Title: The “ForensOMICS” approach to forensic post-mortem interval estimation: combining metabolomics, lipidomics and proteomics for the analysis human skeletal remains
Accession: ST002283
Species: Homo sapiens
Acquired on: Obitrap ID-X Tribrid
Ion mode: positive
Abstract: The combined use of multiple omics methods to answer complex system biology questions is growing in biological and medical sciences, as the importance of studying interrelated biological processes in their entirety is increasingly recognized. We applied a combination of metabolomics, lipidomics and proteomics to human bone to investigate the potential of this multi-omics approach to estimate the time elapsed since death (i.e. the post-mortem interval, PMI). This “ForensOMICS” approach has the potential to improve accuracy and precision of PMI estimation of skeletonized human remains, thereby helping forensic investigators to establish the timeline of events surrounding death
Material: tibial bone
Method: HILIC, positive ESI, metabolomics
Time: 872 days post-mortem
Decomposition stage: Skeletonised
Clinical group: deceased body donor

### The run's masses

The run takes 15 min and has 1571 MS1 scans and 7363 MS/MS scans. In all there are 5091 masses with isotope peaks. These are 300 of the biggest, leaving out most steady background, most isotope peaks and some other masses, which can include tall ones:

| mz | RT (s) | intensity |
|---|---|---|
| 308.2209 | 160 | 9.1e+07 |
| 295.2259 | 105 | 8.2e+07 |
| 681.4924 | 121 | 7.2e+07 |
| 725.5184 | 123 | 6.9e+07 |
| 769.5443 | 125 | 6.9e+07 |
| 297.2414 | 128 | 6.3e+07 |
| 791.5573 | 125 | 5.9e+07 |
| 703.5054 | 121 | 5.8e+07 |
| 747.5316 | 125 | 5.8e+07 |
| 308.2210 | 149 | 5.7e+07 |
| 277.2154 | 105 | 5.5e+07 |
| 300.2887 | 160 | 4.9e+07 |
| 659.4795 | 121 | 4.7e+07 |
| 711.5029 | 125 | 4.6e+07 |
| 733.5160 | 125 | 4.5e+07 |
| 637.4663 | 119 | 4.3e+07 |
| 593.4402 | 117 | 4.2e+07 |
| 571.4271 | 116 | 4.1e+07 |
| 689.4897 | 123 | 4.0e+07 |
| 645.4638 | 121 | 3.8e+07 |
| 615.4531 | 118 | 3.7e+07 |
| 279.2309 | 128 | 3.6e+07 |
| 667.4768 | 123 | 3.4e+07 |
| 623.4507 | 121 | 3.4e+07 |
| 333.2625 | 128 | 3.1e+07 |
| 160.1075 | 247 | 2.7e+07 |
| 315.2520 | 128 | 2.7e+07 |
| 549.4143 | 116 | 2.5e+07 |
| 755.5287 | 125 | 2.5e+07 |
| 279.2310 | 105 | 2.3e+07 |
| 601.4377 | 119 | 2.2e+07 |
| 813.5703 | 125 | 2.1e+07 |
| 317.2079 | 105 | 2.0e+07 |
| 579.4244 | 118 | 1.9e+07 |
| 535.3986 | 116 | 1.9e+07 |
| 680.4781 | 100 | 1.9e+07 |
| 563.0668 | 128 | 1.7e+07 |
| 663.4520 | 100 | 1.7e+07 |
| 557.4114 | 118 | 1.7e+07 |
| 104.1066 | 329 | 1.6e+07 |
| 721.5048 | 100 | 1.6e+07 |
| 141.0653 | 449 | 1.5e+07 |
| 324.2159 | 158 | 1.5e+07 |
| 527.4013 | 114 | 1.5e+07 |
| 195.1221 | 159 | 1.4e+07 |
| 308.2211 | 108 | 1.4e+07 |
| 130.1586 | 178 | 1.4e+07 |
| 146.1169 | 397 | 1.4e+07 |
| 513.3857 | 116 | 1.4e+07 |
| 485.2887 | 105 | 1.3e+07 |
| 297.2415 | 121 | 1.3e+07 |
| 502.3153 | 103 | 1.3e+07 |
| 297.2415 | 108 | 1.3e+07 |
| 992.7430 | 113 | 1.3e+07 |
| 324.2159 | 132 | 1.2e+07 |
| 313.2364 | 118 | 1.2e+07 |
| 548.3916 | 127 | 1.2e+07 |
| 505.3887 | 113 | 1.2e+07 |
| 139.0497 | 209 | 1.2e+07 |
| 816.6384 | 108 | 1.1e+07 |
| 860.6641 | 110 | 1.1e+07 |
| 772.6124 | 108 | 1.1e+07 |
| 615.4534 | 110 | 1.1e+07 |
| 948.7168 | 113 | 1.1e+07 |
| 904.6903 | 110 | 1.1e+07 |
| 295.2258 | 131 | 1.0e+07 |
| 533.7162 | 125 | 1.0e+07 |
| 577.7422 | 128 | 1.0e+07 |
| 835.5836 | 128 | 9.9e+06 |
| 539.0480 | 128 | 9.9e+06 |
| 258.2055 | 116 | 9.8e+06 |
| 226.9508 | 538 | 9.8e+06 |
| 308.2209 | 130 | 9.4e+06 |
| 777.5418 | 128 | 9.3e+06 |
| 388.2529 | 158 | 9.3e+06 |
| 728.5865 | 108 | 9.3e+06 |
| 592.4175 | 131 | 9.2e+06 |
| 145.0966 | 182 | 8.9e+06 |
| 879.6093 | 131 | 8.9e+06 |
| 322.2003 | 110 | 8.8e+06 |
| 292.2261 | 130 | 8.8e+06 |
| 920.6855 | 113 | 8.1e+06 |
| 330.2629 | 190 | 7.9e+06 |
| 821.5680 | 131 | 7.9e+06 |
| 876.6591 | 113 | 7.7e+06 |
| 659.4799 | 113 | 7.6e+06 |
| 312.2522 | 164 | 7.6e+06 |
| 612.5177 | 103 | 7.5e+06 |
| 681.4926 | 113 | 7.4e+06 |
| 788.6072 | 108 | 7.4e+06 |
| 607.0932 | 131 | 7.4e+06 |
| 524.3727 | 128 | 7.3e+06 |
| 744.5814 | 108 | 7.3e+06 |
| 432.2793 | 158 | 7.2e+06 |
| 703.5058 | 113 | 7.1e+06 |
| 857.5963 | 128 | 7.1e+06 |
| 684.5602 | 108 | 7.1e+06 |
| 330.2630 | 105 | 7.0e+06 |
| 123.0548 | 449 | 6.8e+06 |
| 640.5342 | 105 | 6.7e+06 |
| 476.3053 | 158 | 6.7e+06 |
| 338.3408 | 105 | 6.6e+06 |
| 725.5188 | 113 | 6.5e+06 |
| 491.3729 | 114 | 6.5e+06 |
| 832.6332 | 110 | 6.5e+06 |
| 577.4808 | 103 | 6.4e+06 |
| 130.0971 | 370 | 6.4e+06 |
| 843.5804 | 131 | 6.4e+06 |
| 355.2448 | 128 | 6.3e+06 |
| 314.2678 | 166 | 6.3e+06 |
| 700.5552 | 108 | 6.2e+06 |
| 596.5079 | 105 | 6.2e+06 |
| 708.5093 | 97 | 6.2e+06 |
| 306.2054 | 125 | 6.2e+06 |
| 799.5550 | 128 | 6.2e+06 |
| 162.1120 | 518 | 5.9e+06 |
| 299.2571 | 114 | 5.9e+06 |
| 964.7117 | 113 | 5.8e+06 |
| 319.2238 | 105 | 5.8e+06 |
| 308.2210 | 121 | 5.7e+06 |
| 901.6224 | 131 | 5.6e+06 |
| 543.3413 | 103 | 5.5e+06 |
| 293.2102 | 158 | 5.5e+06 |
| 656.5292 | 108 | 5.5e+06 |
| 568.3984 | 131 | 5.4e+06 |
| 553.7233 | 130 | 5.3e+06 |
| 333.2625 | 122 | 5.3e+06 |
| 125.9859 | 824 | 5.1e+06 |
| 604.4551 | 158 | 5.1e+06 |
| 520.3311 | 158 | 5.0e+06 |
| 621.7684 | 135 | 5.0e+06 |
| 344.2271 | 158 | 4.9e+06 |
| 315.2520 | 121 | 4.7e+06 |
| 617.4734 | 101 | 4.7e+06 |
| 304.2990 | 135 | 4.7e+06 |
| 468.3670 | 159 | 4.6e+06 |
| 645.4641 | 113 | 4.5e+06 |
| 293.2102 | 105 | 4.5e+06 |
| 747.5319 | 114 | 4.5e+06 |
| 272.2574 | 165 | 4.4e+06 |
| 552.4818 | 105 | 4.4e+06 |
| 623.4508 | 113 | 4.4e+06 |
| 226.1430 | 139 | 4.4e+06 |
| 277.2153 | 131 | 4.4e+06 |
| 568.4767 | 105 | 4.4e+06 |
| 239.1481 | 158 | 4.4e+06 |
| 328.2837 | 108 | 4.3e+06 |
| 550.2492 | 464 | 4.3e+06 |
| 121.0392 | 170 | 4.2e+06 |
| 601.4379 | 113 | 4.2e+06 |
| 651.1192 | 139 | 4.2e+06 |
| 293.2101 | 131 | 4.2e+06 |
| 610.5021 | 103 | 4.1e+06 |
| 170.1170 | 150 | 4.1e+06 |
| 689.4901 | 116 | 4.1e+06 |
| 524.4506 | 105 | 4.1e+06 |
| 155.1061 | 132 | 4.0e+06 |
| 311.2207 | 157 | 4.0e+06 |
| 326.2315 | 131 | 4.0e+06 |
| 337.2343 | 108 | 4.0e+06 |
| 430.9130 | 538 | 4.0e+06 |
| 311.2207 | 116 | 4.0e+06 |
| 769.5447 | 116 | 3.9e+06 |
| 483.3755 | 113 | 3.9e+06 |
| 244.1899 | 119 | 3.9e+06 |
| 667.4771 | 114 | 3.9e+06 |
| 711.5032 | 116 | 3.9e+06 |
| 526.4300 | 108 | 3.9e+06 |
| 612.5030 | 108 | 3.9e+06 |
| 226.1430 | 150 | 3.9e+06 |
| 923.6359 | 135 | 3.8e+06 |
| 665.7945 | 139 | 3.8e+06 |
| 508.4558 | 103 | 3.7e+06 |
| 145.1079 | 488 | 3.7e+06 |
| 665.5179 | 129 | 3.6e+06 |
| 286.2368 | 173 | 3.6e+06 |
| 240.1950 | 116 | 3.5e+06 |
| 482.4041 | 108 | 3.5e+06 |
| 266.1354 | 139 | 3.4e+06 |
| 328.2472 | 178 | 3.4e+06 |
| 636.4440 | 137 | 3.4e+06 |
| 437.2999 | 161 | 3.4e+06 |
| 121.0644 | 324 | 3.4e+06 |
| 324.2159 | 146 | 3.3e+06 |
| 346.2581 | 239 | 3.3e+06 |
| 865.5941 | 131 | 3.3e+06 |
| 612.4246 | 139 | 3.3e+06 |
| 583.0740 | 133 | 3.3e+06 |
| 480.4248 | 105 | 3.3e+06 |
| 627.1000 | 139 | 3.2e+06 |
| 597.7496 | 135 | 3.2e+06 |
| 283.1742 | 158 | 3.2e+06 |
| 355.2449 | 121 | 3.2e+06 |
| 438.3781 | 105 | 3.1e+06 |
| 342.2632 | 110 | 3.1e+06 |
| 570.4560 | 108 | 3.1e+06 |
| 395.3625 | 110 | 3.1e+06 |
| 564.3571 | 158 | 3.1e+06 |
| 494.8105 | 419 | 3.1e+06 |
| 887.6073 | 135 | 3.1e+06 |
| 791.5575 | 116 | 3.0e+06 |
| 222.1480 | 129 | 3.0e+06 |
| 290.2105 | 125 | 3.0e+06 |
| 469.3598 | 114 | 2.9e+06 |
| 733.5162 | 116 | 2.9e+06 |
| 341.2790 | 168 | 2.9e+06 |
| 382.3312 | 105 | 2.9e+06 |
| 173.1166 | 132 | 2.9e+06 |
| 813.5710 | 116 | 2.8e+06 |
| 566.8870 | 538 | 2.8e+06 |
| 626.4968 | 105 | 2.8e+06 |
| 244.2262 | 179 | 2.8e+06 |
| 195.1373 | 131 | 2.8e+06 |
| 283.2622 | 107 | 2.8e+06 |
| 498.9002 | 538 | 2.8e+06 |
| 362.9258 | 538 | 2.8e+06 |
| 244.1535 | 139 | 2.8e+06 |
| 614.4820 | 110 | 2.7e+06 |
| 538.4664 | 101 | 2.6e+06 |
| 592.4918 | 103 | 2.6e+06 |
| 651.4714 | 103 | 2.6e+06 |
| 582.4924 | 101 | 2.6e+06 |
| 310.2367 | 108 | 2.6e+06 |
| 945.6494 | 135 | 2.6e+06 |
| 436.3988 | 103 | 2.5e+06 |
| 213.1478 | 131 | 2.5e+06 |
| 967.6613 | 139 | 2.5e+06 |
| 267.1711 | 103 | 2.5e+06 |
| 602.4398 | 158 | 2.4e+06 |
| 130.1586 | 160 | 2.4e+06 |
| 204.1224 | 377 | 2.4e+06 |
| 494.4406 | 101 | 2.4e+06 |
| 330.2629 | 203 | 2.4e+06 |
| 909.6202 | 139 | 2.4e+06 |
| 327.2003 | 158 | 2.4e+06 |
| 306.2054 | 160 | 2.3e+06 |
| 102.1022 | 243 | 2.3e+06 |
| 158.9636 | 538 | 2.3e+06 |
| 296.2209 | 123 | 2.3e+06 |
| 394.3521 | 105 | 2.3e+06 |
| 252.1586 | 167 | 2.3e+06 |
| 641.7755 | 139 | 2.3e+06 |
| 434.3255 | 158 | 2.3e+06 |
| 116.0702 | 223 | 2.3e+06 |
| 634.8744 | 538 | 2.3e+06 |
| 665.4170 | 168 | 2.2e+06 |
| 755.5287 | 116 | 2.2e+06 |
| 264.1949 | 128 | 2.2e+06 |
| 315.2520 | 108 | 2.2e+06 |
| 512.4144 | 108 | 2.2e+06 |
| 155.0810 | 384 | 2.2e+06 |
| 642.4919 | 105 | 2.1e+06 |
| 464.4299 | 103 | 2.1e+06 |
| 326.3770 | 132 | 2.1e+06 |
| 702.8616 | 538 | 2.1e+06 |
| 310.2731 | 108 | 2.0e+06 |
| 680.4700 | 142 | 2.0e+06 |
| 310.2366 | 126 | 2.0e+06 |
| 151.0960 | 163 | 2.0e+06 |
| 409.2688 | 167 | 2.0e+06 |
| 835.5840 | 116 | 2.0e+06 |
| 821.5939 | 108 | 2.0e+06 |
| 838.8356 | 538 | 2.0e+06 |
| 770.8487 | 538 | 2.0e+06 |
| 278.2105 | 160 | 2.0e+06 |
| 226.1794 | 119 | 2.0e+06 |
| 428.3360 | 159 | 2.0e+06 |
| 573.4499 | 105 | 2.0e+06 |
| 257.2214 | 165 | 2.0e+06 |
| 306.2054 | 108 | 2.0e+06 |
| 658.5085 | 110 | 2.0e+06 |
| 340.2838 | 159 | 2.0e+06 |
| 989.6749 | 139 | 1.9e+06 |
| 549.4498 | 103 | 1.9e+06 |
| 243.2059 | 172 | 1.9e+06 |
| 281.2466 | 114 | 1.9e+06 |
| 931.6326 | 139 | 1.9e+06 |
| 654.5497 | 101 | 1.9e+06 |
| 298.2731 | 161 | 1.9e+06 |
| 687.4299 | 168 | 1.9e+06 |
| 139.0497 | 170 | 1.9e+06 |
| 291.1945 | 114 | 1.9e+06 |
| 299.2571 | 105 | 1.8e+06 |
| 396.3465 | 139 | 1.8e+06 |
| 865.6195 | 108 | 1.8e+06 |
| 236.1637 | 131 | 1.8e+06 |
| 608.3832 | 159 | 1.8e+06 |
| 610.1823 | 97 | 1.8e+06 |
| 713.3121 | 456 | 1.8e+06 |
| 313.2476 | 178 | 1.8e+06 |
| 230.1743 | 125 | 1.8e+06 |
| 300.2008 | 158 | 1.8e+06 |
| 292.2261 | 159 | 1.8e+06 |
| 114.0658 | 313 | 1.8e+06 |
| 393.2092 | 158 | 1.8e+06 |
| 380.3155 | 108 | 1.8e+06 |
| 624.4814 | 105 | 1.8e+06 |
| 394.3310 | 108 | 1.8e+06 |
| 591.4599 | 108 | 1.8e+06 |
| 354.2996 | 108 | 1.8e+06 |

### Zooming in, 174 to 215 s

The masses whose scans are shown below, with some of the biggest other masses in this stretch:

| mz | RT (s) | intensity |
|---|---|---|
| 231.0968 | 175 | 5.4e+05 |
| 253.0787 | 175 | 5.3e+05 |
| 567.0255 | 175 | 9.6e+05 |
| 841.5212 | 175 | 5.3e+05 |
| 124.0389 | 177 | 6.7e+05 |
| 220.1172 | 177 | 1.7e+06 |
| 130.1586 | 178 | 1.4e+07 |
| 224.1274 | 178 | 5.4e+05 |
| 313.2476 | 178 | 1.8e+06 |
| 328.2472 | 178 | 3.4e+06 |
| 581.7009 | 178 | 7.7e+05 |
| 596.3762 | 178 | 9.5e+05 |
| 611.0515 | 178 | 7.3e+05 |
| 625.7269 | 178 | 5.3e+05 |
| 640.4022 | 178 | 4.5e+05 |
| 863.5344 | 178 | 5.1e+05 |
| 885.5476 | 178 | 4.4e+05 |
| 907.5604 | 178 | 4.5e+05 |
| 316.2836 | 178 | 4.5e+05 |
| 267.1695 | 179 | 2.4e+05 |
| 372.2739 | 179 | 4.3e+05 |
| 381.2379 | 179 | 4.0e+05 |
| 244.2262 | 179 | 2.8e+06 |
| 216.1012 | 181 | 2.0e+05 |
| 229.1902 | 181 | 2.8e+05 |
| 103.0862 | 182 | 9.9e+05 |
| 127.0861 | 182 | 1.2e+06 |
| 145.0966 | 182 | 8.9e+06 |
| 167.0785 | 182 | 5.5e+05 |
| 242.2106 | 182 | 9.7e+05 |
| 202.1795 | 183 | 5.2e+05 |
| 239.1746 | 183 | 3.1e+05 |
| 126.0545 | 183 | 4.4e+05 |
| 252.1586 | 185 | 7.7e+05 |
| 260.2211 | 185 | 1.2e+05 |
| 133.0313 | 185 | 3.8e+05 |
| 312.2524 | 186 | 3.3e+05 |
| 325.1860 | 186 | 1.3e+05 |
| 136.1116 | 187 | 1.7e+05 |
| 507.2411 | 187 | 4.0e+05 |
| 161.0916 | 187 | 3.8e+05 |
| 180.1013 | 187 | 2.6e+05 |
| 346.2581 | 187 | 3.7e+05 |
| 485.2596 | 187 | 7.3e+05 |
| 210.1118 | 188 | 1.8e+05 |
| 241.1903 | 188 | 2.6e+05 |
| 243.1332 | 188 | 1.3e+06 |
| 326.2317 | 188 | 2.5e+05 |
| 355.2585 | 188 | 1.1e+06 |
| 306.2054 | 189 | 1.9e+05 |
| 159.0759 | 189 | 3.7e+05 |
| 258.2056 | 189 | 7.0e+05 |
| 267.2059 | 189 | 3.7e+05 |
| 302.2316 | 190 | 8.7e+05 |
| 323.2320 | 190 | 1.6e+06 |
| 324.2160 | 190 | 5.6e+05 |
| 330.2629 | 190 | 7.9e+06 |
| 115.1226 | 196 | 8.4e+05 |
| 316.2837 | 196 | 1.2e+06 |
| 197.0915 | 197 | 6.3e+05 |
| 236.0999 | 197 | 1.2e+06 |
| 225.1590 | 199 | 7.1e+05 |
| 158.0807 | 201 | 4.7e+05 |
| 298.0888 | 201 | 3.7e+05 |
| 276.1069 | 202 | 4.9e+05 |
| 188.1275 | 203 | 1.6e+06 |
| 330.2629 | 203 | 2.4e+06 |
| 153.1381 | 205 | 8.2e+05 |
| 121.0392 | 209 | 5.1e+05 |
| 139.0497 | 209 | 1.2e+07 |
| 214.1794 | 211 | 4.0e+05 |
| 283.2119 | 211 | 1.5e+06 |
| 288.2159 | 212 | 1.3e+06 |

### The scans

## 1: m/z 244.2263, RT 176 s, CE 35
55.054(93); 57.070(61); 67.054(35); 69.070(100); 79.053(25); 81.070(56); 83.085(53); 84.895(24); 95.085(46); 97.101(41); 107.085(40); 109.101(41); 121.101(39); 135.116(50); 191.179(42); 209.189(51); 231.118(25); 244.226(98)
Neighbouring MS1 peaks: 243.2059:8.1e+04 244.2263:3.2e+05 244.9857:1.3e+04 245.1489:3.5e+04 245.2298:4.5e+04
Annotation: Fragments: 209.189 C14H25O+, 83.085 C6H11+, 81.070 C6H9+, 69.070 C5H9+, 57.070 C4H9+, 55.054 C4H7+. Ion formula C14H30NO2+; adduct and structure open. Likely class: Fatty Acyls.

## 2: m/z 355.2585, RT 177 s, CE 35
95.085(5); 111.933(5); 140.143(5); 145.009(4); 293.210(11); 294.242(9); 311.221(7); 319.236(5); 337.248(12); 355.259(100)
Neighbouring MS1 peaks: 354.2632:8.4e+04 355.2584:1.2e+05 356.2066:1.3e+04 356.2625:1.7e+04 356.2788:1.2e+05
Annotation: Fragments: 337.248 C19H33N2O3+, 294.242 C18H32NO2+, 293.210 C18H29O3+. Tentative composition C19H35N2O4+.
Ranked candidates for C19H36N2O5 [M+H-H2O]+:
  14% Lipoxamycin, CC(C)CCCC(=O)CCCCCCC(=O)CCN(O)C(=O)C(N)CO
  86% something else

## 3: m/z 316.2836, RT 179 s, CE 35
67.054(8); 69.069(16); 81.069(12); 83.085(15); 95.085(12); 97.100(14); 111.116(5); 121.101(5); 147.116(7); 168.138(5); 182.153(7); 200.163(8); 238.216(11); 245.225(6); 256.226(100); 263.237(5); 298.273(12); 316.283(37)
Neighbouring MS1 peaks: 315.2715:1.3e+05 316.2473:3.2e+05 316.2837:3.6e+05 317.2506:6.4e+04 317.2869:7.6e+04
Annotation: Peaks explained: 256.226 C15H30NO2+, 69.069 C5H9+. Ion formula C18H38NO3+; adduct and structure open. Likely class: Fatty Acyls.

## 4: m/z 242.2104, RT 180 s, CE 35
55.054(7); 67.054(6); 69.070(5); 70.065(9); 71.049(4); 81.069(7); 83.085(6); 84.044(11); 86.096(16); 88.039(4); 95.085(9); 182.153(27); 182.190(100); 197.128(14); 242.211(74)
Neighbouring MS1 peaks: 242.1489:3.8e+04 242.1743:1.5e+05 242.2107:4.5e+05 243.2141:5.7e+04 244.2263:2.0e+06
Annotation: Peaks explained: 182.190 C12H24N+, 182.153 C11H20NO+, 95.085 C7H11+, 86.096 C5H12N+, 84.044 C4H6NO+, 70.065 C4H8N+. Ion formula C14H28NO2+; adduct and structure open.

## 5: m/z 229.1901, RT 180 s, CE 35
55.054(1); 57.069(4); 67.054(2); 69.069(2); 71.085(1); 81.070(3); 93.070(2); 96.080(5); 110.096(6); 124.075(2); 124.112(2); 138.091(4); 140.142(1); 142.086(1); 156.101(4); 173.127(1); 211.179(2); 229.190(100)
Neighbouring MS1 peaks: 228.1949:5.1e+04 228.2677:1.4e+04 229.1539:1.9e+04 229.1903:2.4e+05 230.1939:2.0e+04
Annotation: Assigned product ions: 156.101 C8H14NO2+, 110.096 C7H12N+, 96.080 C6H10N+. Ion C12H25N2O2+, likely [M+H]+ of C12H24N2O2; structure open.

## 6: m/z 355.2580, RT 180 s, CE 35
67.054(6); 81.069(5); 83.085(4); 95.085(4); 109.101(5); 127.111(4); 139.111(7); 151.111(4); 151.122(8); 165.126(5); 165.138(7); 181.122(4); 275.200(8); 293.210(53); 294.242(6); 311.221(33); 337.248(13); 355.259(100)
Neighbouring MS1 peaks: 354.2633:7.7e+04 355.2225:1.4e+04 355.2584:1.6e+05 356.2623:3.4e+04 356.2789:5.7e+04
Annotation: Tentative composition C19H35N2O4+.

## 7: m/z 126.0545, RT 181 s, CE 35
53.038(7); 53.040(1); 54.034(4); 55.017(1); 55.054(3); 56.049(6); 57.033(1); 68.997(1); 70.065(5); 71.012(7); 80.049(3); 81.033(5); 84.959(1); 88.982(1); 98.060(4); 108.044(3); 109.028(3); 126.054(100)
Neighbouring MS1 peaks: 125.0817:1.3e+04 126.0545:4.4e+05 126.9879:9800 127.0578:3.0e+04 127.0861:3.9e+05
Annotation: Peaks explained: 71.012 C3H3O2+, 56.049 C3H6N+, 53.038 C4H5+. Ion formula C6H8NO2+; adduct and structure open.

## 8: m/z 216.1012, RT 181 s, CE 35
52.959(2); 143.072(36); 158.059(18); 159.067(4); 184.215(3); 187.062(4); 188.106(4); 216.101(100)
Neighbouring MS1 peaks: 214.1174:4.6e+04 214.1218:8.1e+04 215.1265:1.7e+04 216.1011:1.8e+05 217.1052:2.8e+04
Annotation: Assigned ions: 188.106 C12H14NO+, 158.059 C10H8NO+. Ion C13H14NO2+, likely [M+H]+ of C13H13NO2; structure open. Likely class: Quinolines and derivatives.

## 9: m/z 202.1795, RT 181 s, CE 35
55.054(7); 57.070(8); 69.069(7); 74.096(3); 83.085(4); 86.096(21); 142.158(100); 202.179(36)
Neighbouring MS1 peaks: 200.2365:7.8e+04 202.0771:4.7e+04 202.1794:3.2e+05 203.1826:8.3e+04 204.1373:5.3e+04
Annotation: Ion C11H24NO2+, likely [M+H]+ of C11H23NO2; structure open.

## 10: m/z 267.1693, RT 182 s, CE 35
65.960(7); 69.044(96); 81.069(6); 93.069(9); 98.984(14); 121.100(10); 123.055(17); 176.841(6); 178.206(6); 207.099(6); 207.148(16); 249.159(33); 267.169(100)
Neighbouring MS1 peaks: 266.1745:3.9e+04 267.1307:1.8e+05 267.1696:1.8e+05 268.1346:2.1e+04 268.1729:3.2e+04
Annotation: Assigned product ions: 249.159 C14H21N2O2+, 69.044 C3H5N2+. Tentative composition C14H23N2O3+.

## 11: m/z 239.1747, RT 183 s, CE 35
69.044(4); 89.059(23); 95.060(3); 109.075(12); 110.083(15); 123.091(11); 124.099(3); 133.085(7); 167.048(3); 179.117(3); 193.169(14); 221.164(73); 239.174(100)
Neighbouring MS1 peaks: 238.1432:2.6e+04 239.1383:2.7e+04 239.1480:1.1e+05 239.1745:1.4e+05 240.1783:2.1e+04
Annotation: Peaks explained: 221.164 C13H21N2O+, 193.169 C12H21N2+, 109.075 C6H9N2+. Ion C13H23N2O2+, likely [M+H]+ of C13H22N2O2; structure open.

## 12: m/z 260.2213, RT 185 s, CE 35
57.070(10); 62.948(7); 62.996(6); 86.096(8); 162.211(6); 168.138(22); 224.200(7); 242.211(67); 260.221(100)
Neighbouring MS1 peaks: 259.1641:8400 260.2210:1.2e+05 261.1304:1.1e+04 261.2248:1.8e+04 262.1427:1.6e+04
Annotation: Assigned ions: 242.211 C14H28NO2+, 224.200 C14H26NO+, 86.096 C5H12N+, 57.070 C4H9+. Ion C14H30NO3+, likely [M+H]+ of C14H29NO3; structure open.

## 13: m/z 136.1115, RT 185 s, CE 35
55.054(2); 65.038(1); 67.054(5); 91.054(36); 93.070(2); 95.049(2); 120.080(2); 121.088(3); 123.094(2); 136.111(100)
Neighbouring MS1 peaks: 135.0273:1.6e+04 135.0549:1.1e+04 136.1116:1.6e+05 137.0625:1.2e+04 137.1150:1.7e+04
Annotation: Peaks explained: 91.054 C7H7+, 67.054 C5H7+, 55.054 C4H7+. Ion formula C9H14N+; adduct and structure open. Likely class: Benzene and substituted derivatives.

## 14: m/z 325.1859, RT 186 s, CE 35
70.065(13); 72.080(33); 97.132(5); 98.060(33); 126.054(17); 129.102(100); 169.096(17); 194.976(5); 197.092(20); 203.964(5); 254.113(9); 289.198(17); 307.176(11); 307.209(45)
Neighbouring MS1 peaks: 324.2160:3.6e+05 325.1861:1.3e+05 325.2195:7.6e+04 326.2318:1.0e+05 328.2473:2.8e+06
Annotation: Assigned product ions: 129.102 C6H13N2O+, 72.080 C4H10N+. Ion C15H25N4O4+, likely [M+H]+ of C15H24N4O4; structure open. Likely class: Carboxylic acids and derivatives.
Ranked candidates for C15H24N4O4 [M+H]+:
  16% CC(NC(=O)C1CCCN1C=O)C(=O)NCC(=O)N1CCCC1 (in silico)
  84% something else

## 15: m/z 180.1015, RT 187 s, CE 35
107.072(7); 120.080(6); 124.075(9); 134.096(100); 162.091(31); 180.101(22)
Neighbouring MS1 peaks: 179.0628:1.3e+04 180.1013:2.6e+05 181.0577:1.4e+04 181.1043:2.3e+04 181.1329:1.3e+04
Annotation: Fragment formulas: 162.091 C10H12NO+, 134.096 C9H12N+, 124.075 C7H10NO+, 120.080 C8H10N+. Ion C10H14NO2+, likely [M+H]+ of C10H13NO2; structure open.
Ranked candidates for C10H13NO2 [M+H]+:
  6% N-Methylphenylalanine, CNC(Cc1ccccc1)C(=O)O
  4% fusaric acid, CCCCc1ccc(C(=O)O)nc1
  90% something else

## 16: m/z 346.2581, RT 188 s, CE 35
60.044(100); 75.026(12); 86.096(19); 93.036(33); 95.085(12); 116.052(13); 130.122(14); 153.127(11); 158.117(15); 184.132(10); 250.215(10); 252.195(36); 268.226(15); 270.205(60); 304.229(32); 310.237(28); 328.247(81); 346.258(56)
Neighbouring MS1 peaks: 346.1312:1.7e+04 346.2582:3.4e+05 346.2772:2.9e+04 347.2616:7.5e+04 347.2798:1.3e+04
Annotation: Assigned product ions: 328.247 C18H34NO4+, 310.237 C18H32NO3+, 270.205 C15H28NO3+, 252.195 C15H26NO2+, 86.096 C5H12N+, 60.044 C2H6NO+. Ion C18H36NO5+, likely [M+H]+ of C18H35NO5; structure open.

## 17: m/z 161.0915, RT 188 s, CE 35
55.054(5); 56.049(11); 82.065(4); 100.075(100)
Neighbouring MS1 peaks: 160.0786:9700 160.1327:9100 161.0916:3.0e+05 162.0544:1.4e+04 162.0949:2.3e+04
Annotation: Fragments: 100.075 C5H10NO+, 82.065 C5H8N+, 56.049 C3H6N+, 55.054 C4H7+. Ion C6H13N2O3+, likely [M+H]+ of C6H12N2O3; structure open.
Ranked candidates for C6H12N2O3 [M+H]+:
  35% 5-(carbamoylamino)pentanoic acid, NC(=O)NCCCCC(=O)O
  65% something else

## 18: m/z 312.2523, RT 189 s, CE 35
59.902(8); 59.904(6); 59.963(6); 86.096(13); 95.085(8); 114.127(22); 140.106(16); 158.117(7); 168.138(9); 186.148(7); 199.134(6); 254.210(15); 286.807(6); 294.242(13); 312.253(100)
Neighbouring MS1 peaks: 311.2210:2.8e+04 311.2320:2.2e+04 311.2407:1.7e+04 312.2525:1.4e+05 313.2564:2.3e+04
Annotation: Assigned product ions: 294.242 C18H32NO2+, 254.210 C15H28NO2+, 140.106 C8H14NO+, 114.127 C7H16N+. Ion formula C18H34NO3+; adduct and structure open.

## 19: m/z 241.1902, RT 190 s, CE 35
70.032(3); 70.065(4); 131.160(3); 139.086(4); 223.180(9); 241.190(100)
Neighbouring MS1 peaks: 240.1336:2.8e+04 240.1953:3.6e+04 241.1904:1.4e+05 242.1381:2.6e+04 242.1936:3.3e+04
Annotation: Assigned ions: 223.180 C13H23N2O+, 139.086 C7H11N2O+, 70.065 C4H8N+. Ion formula C13H25N2O2+; adduct and structure open.

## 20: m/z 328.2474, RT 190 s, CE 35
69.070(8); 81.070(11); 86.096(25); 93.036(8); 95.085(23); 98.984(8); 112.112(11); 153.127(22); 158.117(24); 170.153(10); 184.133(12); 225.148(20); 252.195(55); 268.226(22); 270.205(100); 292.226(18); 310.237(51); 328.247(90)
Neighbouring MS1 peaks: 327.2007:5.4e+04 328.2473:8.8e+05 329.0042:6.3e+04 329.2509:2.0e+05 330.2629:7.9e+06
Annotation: Fragment formulas: 270.205 C15H28NO3+, 252.195 C15H26NO2+. Ion formula C18H34NO4+; adduct and structure open.

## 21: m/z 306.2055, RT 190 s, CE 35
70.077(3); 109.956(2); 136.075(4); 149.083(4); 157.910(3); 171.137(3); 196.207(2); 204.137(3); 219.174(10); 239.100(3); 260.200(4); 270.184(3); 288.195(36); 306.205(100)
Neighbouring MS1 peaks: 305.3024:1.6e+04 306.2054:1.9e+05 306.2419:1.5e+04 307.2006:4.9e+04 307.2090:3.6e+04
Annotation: Assigned ions: 288.195 C18H26NO2+, 270.184 C18H24NO+, 260.200 C17H26NO+, 219.174 C15H23O+, 171.137 C10H19O2+, 136.075 C8H10NO+. Ion formula C18H28NO3+; adduct and structure open.

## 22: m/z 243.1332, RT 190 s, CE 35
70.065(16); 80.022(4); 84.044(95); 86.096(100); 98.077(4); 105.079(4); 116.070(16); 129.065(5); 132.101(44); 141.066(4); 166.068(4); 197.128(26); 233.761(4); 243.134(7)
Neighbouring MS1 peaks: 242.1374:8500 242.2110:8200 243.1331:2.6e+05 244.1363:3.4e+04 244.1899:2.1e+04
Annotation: Fragments: 197.128 C10H17N2O2+, 132.101 C6H14NO2+, 116.070 C5H10NO2+, 86.096 C5H12N+, 84.044 C4H6NO+, 70.065 C4H8N+. Ion formula C11H19N2O4+; adduct and structure open. Likely class: Carboxylic acids and derivatives.

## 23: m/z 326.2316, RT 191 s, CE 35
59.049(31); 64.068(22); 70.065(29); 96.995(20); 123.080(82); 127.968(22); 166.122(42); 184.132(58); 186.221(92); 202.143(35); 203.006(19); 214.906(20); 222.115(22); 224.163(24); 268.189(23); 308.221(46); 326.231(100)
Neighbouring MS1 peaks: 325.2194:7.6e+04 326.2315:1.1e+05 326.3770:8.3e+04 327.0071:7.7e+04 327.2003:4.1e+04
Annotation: Assigned product ions: 186.221 C12H28N+, 123.080 C8H11O+. Ion formula C18H32NO4+; adduct and structure open.
Ranked candidates for C18H31NO4 [M+H]+:
  16% O=C1CCCC=C1CCCCCCCC1NC(CO)C(O)C1O
  7% Bisoprolol, CC(C)NCC(O)COc1ccc(COCCOC(C)C)cc1
  77% something else

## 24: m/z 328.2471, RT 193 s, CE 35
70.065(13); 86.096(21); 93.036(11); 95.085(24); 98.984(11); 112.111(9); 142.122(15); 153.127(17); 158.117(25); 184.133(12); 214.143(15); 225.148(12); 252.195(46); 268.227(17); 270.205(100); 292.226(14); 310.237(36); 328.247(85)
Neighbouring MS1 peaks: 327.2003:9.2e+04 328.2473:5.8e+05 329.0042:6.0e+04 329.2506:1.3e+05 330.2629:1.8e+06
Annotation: Fragments: 310.237 C18H32NO3+, 270.205 C15H28NO3+, 252.195 C15H26NO2+, 158.117 C8H16NO2+. Ion formula C18H34NO4+; adduct and structure open.

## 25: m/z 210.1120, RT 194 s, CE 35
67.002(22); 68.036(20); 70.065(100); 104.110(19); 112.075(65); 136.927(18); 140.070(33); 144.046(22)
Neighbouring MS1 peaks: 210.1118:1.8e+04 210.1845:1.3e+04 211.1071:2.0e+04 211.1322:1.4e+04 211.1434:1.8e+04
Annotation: Assigned product ions: 112.075 C6H10NO+, 70.065 C4H8N+. Ion formula C11H16NO3+; adduct and structure open.

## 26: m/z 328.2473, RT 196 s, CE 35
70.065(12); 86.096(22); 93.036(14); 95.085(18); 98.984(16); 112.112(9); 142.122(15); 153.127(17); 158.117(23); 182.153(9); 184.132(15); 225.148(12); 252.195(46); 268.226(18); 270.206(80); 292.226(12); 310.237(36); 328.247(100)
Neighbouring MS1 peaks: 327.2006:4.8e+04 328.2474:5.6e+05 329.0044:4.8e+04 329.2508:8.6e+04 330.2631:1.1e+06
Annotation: Assigned product ions: 270.206 C15H28NO3+, 252.195 C15H26NO2+. Ion formula C18H34NO4+; adduct and structure open.

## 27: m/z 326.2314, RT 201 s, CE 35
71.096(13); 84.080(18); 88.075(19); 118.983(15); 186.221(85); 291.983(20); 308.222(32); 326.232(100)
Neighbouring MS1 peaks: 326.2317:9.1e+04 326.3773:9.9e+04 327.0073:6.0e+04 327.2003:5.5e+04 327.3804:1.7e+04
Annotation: Assigned ions: 186.221 C12H28N+, 88.075 C4H10NO+, 84.080 C5H10N+. Tentative composition C18H32NO4+. The spectrum may be mixed.
Ranked candidates for C18H31NO4 [M+H]+:
  42% CC1CC2OC(=O)C(CN(C)CCO)C2CC2(C)C(O)CCC12
  4% CC1CC2OC(=O)C(CNCCCO)C2CC2(C)C(O)CCC12
  3% CC(O)CNCC1C(=O)OC2CC(C)C3CCC(O)C3(C)CC21
  51% something else

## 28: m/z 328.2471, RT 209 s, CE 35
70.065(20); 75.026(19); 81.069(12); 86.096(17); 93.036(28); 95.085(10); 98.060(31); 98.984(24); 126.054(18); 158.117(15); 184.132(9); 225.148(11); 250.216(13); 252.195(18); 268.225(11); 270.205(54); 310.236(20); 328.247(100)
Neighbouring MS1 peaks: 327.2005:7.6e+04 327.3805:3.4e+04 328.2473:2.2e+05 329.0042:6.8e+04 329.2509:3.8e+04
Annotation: Assigned product ions: 270.205 C15H28NO3+, 98.060 C5H8NO+. Ion formula C18H34NO4+; adduct and structure open.

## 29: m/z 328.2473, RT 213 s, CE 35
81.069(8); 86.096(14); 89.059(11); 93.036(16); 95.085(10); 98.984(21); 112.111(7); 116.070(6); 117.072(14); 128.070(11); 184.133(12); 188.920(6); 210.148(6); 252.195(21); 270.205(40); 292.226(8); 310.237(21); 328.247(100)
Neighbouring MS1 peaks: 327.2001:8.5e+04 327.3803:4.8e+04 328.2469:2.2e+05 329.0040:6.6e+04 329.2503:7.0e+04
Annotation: Assigned ions: 270.205 C15H28NO3+, 252.195 C15H26NO2+. Ion formula C18H34NO4+; adduct and structure open.

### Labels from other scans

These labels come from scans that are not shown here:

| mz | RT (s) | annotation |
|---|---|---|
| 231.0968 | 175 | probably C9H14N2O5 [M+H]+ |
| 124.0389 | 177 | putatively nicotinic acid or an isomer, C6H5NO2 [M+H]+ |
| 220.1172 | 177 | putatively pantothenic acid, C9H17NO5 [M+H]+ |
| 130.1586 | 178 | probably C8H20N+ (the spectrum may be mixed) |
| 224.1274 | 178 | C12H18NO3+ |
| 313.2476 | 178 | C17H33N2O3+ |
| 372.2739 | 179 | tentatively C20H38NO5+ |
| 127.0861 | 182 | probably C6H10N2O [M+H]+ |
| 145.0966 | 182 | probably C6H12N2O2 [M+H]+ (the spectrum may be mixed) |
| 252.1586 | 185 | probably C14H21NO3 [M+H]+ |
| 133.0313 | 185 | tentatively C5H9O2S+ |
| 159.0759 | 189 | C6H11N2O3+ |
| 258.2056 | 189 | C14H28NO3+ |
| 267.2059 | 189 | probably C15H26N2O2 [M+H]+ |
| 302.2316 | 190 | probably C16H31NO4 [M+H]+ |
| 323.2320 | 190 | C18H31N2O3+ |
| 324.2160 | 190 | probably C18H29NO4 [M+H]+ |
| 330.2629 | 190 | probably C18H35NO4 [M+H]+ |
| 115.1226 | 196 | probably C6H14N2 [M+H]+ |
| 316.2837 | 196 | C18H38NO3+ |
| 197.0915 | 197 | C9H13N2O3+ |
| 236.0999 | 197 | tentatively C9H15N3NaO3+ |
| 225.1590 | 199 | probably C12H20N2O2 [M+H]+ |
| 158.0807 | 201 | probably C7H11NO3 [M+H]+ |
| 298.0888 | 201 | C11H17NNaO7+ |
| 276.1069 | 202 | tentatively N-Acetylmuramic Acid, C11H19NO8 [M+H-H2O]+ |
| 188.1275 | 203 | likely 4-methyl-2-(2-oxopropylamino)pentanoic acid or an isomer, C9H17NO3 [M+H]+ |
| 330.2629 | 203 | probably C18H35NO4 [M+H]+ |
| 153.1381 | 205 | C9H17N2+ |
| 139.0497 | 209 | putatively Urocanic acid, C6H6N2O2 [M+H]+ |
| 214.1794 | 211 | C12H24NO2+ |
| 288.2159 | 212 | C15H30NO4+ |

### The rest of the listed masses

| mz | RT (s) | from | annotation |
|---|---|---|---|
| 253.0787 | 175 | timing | probably [M+Na]+ of the molecule that gives 231.0968 (C9H14N2O5) |
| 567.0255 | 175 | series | probably an ethoxylated polymer, one of a series with steps of C2H4O |
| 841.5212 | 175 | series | probably an ethoxylated polymer, one of a series with steps of C2H4O |
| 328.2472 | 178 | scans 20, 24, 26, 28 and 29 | C18H34NO4+ |
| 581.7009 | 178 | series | probably an ethoxylated polymer, one of a series with steps of C2H4O |
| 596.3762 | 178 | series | probably an ethoxylated polymer, one of a series with steps of C2H4O |
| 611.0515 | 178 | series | probably an ethoxylated polymer, one of a series with steps of C2H4O |
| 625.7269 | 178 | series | probably an ethoxylated polymer, one of a series with steps of C2H4O |
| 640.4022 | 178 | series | probably an ethoxylated polymer, one of a series with steps of C2H4O |
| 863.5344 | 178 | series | probably an ethoxylated polymer, one of a series with steps of C2H4O |
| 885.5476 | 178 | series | probably an ethoxylated polymer, one of a series with steps of C2H4O |
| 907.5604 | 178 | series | probably an ethoxylated polymer, one of a series with steps of C2H4O |
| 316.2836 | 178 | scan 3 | C18H38NO3+ |
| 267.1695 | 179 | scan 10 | tentatively C14H23N2O3+ |
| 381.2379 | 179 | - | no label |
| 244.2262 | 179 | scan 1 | C14H30NO2+ |
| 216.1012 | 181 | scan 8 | probably C13H13NO2 [M+H]+ |
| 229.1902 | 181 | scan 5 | probably C12H24N2O2 [M+H]+ |
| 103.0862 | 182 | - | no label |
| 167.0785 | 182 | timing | probably [M+Na]+ of the molecule that gives 145.0966 (C6H12N2O2) |
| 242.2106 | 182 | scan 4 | C14H28NO2+ |
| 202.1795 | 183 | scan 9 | probably C11H23NO2 [M+H]+ |
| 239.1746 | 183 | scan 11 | probably C13H22N2O2 [M+H]+ |
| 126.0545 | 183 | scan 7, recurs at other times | C6H8NO2+ (perhaps background, or a peak's tail) |
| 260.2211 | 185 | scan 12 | probably C14H29NO3 [M+H]+ |
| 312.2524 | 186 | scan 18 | C18H34NO3+ |
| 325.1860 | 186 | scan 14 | probably C15H24N4O4 [M+H]+ |
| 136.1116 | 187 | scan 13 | C9H14N+ |
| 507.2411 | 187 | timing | probably [2M+Na]+ of the molecule that gives 243.1332 (C11H18N2O4) |
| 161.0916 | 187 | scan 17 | probably C6H12N2O3 [M+H]+ |
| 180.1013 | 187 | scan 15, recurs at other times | probably C10H13NO2 [M+H]+ (perhaps background, or a peak's tail) |
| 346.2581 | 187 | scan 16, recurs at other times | probably C18H35NO5 [M+H]+ (perhaps background, or a peak's tail) |
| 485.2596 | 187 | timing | probably [2M+H]+ of the molecule that gives 243.1332 (C11H18N2O4) |
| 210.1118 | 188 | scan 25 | C11H16NO3+ |
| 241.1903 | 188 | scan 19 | C13H25N2O2+ |
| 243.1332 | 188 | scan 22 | C11H19N2O4+, which with 485.2596 and 507.2411 fits [M+H]+ of C11H18N2O4 |
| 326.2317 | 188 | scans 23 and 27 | C18H32NO4+ |
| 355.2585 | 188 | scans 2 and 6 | tentatively C19H35N2O4+ |
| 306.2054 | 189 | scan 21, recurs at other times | C18H28NO3+ (perhaps background, or a peak's tail) |
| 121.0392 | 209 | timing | probably [M+H-H2O]+ of the molecule that gives 139.0497 (putatively Urocanic acid) |
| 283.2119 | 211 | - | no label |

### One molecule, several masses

- At 175 s, 2 masses probably come from one molecule, C9H14N2O5: 231.0968 [M+H]+ and 253.0787 [M+Na]+.
- At 182 s, 2 masses probably come from one molecule, C6H12N2O2: 145.0966 [M+H]+ and 167.0785 [M+Na]+.
- At 188 s, 3 masses probably come from one molecule, C11H18N2O4: 243.1332 [M+H]+, 485.2596 [2M+H]+ and 507.2411 [2M+Na]+.
- At 209 s, 2 masses probably come from one molecule, putatively Urocanic acid (C6H6N2O2): 139.0497 [M+H]+ and 121.0392 [M+H-H2O]+.